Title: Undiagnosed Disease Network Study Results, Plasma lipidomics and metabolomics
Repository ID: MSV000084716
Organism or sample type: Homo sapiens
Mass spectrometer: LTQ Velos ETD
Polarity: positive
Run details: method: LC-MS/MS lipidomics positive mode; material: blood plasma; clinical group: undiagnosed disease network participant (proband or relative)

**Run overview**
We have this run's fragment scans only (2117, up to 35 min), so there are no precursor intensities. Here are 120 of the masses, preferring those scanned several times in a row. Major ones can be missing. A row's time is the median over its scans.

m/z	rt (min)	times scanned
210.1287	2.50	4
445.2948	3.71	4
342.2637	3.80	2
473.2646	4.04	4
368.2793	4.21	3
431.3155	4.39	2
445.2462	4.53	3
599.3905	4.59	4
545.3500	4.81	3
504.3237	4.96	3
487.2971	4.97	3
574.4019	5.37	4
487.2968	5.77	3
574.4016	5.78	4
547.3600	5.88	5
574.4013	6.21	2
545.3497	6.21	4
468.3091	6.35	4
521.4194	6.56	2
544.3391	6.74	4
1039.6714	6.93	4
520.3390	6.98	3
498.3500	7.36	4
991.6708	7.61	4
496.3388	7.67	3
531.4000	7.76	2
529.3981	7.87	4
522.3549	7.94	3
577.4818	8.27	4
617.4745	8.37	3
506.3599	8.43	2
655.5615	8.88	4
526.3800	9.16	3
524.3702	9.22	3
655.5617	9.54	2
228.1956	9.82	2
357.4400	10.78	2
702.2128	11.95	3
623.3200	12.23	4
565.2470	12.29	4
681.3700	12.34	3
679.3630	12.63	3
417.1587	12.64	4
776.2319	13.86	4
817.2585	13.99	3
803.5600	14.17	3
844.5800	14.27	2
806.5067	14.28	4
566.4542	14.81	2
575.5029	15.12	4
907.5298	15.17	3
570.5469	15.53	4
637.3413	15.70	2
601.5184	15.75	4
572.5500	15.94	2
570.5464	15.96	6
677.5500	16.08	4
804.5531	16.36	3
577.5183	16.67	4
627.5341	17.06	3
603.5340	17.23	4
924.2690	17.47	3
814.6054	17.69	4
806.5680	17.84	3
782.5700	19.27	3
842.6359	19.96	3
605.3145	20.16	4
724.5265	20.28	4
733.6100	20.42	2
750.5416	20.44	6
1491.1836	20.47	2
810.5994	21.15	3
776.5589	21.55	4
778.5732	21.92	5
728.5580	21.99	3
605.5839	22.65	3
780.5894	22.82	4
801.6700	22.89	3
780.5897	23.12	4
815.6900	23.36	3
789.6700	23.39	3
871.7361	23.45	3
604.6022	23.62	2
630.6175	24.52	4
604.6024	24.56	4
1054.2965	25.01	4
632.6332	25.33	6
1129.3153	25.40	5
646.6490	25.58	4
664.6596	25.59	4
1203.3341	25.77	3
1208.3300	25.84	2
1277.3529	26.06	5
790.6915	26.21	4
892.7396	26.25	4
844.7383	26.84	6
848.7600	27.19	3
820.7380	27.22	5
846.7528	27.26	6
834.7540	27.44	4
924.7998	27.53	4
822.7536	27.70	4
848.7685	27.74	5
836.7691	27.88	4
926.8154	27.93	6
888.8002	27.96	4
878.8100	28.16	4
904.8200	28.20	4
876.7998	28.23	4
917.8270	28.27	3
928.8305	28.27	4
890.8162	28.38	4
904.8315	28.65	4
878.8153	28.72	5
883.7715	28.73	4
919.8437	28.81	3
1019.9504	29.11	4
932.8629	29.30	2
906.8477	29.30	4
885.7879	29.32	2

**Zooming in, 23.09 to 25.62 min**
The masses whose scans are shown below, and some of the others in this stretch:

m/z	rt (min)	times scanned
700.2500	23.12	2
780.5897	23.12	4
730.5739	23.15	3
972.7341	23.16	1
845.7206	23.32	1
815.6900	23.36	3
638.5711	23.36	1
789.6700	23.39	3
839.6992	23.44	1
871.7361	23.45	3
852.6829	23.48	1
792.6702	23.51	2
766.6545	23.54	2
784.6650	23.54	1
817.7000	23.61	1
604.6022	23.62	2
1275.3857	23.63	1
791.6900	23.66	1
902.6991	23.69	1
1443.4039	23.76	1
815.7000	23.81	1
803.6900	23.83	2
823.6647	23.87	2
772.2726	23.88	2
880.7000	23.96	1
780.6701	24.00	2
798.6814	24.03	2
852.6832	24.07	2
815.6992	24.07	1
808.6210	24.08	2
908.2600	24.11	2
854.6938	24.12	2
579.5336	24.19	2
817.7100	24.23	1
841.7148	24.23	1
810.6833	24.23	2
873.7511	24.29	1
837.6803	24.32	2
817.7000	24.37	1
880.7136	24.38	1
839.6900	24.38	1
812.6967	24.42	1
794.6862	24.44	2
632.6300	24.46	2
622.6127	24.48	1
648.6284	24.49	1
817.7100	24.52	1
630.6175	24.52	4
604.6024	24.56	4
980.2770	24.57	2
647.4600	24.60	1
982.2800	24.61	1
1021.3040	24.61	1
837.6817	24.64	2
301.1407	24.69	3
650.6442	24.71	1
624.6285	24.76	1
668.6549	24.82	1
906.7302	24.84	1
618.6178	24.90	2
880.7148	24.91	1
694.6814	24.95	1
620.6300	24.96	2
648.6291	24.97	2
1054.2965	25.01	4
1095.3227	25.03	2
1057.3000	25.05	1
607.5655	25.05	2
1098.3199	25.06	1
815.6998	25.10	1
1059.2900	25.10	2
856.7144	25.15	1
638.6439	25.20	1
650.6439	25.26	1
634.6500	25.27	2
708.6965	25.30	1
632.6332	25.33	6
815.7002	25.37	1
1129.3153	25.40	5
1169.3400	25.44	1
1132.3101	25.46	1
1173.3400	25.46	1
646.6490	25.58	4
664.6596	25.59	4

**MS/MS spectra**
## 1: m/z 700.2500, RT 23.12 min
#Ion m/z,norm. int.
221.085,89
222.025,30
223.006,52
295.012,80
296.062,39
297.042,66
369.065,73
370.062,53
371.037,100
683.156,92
Likely siloxane background ion. A better scan would help confirm this. Confidence 0.93.

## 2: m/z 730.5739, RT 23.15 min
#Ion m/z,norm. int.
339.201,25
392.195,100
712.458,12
Tentative composition C41H81NO7P+. A better scan would help confirm this. Confidence 0.80.

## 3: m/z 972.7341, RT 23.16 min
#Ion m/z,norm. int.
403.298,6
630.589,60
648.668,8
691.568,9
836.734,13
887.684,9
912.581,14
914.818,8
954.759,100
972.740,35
Tentative composition C54H102NO13+. A better scan would help confirm this.

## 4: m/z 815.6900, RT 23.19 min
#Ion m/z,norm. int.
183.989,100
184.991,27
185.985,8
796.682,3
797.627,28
Tentative composition C47H94N2O6P+. What was isolated is the M+2 isotope of that ion.

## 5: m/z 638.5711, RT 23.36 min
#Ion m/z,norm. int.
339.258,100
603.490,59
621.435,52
Tentative composition C39H76NO5+. Some main peaks are unassigned, so the spectrum may be mixed.

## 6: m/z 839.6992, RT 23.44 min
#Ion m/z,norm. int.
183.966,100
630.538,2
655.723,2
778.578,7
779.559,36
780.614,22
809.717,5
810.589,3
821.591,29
Tentative composition C49H96N2O6P+. A better scan would help confirm this.

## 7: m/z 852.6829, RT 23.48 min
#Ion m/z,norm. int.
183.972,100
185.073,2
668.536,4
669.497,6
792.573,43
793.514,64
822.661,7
Tentative composition C50H95NO7P+. A better scan would help confirm this. Some main peaks are unassigned, so the spectrum may be mixed.

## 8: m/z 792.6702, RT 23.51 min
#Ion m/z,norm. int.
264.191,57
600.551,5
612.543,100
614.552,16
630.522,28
Composition C48H90NO7+; not identified further. A better scan would help confirm this.

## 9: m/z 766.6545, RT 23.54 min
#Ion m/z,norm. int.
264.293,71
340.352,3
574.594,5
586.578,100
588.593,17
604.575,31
Tentative composition C46H88NO7+. A better scan would help confirm this.

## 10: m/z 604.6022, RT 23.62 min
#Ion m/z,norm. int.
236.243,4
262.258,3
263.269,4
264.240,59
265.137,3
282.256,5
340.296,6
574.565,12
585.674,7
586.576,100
Composition C40H78NO2+; not identified further. A better scan would help confirm this. Some main peaks are unassigned, so the spectrum may be mixed.

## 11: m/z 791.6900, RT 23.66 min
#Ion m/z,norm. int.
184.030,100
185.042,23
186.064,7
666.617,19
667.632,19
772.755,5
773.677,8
Tentative composition C45H94N2O6P+. What was isolated is the M+2 isotope of that ion.

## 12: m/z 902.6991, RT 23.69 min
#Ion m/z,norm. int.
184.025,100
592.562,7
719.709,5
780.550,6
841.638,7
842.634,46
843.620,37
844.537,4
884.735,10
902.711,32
Tentative composition C54H97NO7P+. A better scan would help confirm this.

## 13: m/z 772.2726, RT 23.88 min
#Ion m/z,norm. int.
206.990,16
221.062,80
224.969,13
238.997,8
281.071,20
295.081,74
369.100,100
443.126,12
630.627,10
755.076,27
Likely siloxane background ion. A better scan would help confirm this. Confidence 0.93.

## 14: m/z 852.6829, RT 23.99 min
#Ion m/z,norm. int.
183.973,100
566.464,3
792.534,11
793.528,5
Tentative composition C50H95NO7P+. A better scan would help confirm this. Some main peaks are unassigned, so the spectrum may be mixed.

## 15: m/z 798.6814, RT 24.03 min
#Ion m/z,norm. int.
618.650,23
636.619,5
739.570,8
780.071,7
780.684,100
Tentative composition C47H92NO8+. Some main peaks are unassigned, so the spectrum may be mixed.

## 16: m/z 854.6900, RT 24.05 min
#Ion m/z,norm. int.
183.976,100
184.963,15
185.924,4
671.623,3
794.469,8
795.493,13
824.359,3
Tentative composition C50H95NO7P+. What was isolated is the M+2 isotope of that ion. Confidence 0.70.

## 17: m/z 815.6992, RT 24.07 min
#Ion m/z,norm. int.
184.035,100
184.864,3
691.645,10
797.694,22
Tentative composition C47H96N2O6P+.

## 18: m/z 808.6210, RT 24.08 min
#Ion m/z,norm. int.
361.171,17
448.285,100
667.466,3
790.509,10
Composition C47H87NO7P+; not identified further. A better scan would help confirm this.

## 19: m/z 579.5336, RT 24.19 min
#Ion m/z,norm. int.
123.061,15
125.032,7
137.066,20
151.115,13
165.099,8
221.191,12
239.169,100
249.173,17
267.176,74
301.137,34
Composition C37H71O4+; not identified further. A better scan would help confirm this.

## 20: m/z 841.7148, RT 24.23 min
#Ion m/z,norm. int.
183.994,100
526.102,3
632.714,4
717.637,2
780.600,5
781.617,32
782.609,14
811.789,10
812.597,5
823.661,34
Tentative composition C49H98N2O6P+. A better scan would help confirm this.

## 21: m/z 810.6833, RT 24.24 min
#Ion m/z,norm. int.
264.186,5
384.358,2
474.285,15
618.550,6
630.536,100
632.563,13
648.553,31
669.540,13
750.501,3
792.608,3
Composition C48H92NO8+; not identified further. A better scan would help confirm this.

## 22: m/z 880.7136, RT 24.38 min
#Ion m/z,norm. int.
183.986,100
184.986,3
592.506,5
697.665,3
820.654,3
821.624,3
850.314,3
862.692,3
Tentative composition C52H99NO7P+. A better scan would help confirm this. Some main peaks are unassigned, so the spectrum may be mixed.

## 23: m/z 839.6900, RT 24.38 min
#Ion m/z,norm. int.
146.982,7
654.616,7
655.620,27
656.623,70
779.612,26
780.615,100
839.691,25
Tentative composition C47H95N2NaO6P+. What was isolated is the M+2 isotope of that ion. Confidence 0.57.

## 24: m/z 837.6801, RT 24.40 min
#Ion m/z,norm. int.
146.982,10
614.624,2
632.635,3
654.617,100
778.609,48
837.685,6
Likely the lipid SM 42:1;O2 (C47H95N2O6P, [M+Na]+). Confidence 0.83.
Peaks:
- 146.982 C2H5NaO4P+
- 778.609 C44H86NNaO6P+ (loss of C3H9N)
- 837.685 C47H95N2NaO6P+ (precursor)

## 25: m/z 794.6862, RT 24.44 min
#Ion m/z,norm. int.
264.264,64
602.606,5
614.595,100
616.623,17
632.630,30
Composition C48H92NO7+; not identified further. A better scan would help confirm this.

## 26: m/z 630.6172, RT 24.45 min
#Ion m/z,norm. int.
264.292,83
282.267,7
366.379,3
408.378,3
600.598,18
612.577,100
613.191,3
Composition C42H80NO2+; not identified further. A better scan would help confirm this. Some main peaks are unassigned, so the spectrum may be mixed.

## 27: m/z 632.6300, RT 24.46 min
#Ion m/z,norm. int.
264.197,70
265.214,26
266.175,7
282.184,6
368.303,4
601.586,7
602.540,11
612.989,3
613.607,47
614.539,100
Likely inorganic or metal-containing ion. A better scan would help confirm this. Confidence 0.78.

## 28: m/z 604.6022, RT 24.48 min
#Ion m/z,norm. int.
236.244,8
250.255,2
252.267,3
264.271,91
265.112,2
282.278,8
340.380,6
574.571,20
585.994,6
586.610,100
Tentative composition C40H78NO2+.

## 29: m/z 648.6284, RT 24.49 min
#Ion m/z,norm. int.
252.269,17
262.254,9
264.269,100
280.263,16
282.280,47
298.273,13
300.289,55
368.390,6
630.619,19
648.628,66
ceramide; Cer 18:1;O2/24:1; C42H81NO3; [M+H]+.
Peaks:
- 252.269 C17H34N+
- 262.254 C18H32N+
- 264.269 C18H34N+
- 280.263 C18H34NO+
- 282.280 C18H36NO+
- 300.289 C18H38NO2+
- 368.390 C24H50NO+
- 630.619 C42H80NO2+ (loss of H2O)
- 648.628 C42H82NO3+ (precursor)

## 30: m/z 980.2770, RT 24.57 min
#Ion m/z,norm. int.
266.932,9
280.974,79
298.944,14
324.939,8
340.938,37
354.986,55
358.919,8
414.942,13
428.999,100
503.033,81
Likely formula C45H51NO22 ([M+Na]+, ion C45H51NNaO22+). A better scan would help confirm this. Confidence 0.85.

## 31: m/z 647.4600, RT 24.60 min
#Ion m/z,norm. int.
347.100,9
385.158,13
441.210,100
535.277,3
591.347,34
Composition C42H64O3P+; not identified further. A better scan would help confirm this. Some main peaks are unassigned, so the spectrum may be mixed.

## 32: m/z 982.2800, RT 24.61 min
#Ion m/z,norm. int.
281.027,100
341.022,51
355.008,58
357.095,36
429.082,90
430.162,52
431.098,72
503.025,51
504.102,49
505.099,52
Tentative composition C43H52NO25+. A better scan would help confirm this. Confidence 0.73.
Peaks:
- 429.082 C21H17O10+
- 430.162 C23H26O8+•
- 431.098 C21H19O10+
- 505.099 C23H21O13+

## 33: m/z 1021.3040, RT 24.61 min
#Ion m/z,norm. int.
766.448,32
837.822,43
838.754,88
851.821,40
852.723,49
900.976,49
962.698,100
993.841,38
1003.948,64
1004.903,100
Tentative composition C47H54N2NaO22+. This ion alone may not settle the call. Some main peaks are unassigned, so the spectrum may be mixed.

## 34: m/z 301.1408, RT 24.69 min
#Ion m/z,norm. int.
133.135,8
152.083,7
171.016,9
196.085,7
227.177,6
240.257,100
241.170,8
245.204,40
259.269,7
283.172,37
Tentative composition C16H22NaO4+. A better scan would help confirm this. Some main peaks are unassigned, so the spectrum may be mixed.

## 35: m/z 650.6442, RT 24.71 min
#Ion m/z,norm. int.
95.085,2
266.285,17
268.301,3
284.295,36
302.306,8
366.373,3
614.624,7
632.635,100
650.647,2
Tentatively the lipid Cer 42:1;O2 (C42H83NO3, [M+H]+). Confidence 0.67.
Peaks:
- 266.285 C18H36N+
- 284.295 C18H38NO+
- 302.306 C18H40NO2+
- 614.624 C42H80NO+ (loss of 2 H2O)
- 632.635 C42H82NO2+ (loss of H2O)
- 650.647 C42H84NO3+ (precursor)

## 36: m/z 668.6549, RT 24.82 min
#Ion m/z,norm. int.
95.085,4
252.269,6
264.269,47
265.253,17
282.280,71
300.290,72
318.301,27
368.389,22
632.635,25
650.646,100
Likely the lipid Cer 42:0;O3 (C42H85NO4, [M+H]+). Confidence 0.72.
Peaks:
- 95.085 C7H11+
- 252.269 C17H34N+
- 264.269 C18H34N+
- 265.253 C18H33O+
- 282.280 C18H36NO+
- 300.290 C18H38NO2+
- 318.301 C18H40NO3+
- 368.389 C24H50NO+
- 632.635 C42H82NO2+ (loss of 2 H2O)
- 650.646 C42H84NO3+ (loss of H2O)

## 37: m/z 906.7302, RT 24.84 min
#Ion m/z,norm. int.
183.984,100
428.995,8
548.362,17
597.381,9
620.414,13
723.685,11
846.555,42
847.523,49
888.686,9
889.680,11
Tentative composition C54H101NO7P+. A better scan would help confirm this. Some main peaks are unassigned, so the spectrum may be mixed.

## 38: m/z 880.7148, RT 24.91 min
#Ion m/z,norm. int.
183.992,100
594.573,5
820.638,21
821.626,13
Tentative composition C52H99NO7P+. A better scan would help confirm this. Confidence 0.73.
Peaks:
- 183.992 C7H5O4P+•

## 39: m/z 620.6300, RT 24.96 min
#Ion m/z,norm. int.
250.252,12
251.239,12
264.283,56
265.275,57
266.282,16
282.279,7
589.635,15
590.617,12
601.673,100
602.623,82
Likely inorganic or metal-containing ion. A better scan would help confirm this. Confidence 0.74.

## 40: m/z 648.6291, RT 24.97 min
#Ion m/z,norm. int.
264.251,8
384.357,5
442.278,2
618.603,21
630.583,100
Composition C42H82NO3+; not identified further. A better scan would help confirm this. Some main peaks are unassigned, so the spectrum may be mixed.

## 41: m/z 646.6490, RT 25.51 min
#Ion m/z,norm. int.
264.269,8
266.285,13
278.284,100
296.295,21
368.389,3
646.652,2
Composition C43H84NO2+; not identified further. Confidence 0.99.
Peaks:
- 264.269 C18H34N+
- 266.285 C18H36N+
- 278.284 C19H36N+
- 296.295 C19H38NO+
- 646.652 C43H84NO2+ (precursor)

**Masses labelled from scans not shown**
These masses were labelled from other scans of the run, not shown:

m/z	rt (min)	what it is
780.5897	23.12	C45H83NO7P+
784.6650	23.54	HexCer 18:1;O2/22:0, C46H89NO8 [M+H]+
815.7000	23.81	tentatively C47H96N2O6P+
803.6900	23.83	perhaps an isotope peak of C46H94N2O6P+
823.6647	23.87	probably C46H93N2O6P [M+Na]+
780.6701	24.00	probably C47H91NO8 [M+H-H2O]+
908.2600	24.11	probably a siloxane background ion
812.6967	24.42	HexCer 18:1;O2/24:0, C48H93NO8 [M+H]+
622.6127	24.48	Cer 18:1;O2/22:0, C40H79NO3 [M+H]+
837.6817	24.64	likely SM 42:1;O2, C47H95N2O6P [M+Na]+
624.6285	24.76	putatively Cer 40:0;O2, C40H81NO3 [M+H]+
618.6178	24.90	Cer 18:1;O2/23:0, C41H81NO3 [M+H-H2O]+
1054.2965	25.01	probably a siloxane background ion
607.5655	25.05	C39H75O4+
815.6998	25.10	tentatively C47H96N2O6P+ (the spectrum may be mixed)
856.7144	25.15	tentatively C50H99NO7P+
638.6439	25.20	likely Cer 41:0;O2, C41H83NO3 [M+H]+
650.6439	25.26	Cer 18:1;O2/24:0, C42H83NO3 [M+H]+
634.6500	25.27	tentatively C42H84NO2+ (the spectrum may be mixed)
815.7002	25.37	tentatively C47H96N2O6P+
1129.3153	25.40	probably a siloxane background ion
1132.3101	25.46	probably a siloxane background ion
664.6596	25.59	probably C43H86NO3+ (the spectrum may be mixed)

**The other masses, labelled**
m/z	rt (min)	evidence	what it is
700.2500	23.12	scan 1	probably a siloxane background ion
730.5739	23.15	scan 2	tentatively C41H81NO7P+
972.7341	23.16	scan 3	tentatively C54H102NO13+
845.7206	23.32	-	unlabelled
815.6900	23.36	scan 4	perhaps an isotope peak of C47H94N2O6P+
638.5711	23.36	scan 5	tentatively C39H76NO5+ (the spectrum may be mixed)
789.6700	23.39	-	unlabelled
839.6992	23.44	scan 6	tentatively C49H96N2O6P+
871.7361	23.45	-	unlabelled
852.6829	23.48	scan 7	tentatively C50H95NO7P+ (the spectrum may be mixed)
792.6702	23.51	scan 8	probably C48H90NO7+
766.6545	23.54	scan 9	tentatively C46H88NO7+
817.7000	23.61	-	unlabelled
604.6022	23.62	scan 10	probably C40H78NO2+ (the spectrum may be mixed)
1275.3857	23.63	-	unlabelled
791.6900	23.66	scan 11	perhaps an isotope peak of C45H94N2O6P+
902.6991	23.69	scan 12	tentatively C54H97NO7P+
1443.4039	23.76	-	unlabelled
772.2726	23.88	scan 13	probably a siloxane background ion
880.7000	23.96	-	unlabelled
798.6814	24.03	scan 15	tentatively C47H92NO8+ (the spectrum may be mixed)
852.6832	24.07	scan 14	tentatively C50H95NO7P+ (the spectrum may be mixed)
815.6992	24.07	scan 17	tentatively C47H96N2O6P+
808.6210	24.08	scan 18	probably C47H87NO7P+
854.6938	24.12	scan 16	perhaps an isotope peak of C50H95NO7P+
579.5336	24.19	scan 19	probably C37H71O4+
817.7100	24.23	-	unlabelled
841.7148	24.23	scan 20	tentatively C49H98N2O6P+
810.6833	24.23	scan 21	probably C48H92NO8+
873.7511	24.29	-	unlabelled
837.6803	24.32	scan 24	likely SM 42:1;O2, C47H95N2O6P [M+Na]+
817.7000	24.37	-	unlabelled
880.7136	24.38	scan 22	tentatively C52H99NO7P+ (the spectrum may be mixed)
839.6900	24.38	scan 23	perhaps an isotope peak of C47H95N2NaO6P+
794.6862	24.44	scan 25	probably C48H92NO7+
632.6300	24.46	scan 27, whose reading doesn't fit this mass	unlabelled
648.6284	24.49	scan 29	Cer 18:1;O2/24:1, C42H81NO3 [M+H]+
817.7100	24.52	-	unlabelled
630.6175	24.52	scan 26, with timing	probably [M+H-H2O]+ of the molecule that gives 648.6284 (Cer 18:1;O2/24:1)
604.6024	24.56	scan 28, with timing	probably [M+H-H2O]+ of the molecule that gives 622.6127 (Cer 18:1;O2/22:0)
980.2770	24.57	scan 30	probably C45H51NO22 [M+Na]+
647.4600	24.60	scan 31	probably C42H64O3P+ (the spectrum may be mixed)
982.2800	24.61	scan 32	tentatively C43H52NO25+
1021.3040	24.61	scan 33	tentatively C47H54N2NaO22+ (the spectrum may be mixed)
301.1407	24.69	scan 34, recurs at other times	tentatively C16H22NaO4+ (the spectrum may be mixed) (perhaps background, or a peak's tail)
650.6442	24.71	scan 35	tentatively Cer 42:1;O2, C42H83NO3 [M+H]+
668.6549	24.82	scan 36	likely Cer 42:0;O3, C42H85NO4 [M+H]+
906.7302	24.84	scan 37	tentatively C54H101NO7P+ (the spectrum may be mixed)
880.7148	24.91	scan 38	tentatively C52H99NO7P+
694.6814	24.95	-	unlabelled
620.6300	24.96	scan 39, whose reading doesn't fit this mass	unlabelled
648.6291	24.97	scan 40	probably C42H82NO3+ (the spectrum may be mixed)
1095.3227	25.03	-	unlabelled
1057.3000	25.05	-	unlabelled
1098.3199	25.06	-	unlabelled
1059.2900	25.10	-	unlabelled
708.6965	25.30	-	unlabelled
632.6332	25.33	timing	probably [M+H-H2O]+ of the molecule that gives 650.6439 (Cer 18:1;O2/24:0)
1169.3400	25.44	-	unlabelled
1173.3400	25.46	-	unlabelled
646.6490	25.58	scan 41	C43H84NO2+

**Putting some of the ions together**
- At 24.48 min, 2 masses probably come from one molecule, Cer 18:1;O2/22:0 (C40H79NO3): 622.6127 [M+H]+ and 604.6024 [M+H-H2O]+.
- At 24.49 min, 2 masses probably come from one molecule, Cer 18:1;O2/24:1 (C42H81NO3): 648.6284 [M+H]+ and 630.6175 [M+H-H2O]+.
- At 25.26 min, 2 masses probably come from one molecule, Cer 18:1;O2/24:0 (C42H83NO3): 650.6439 [M+H]+ and 632.6332 [M+H-H2O]+.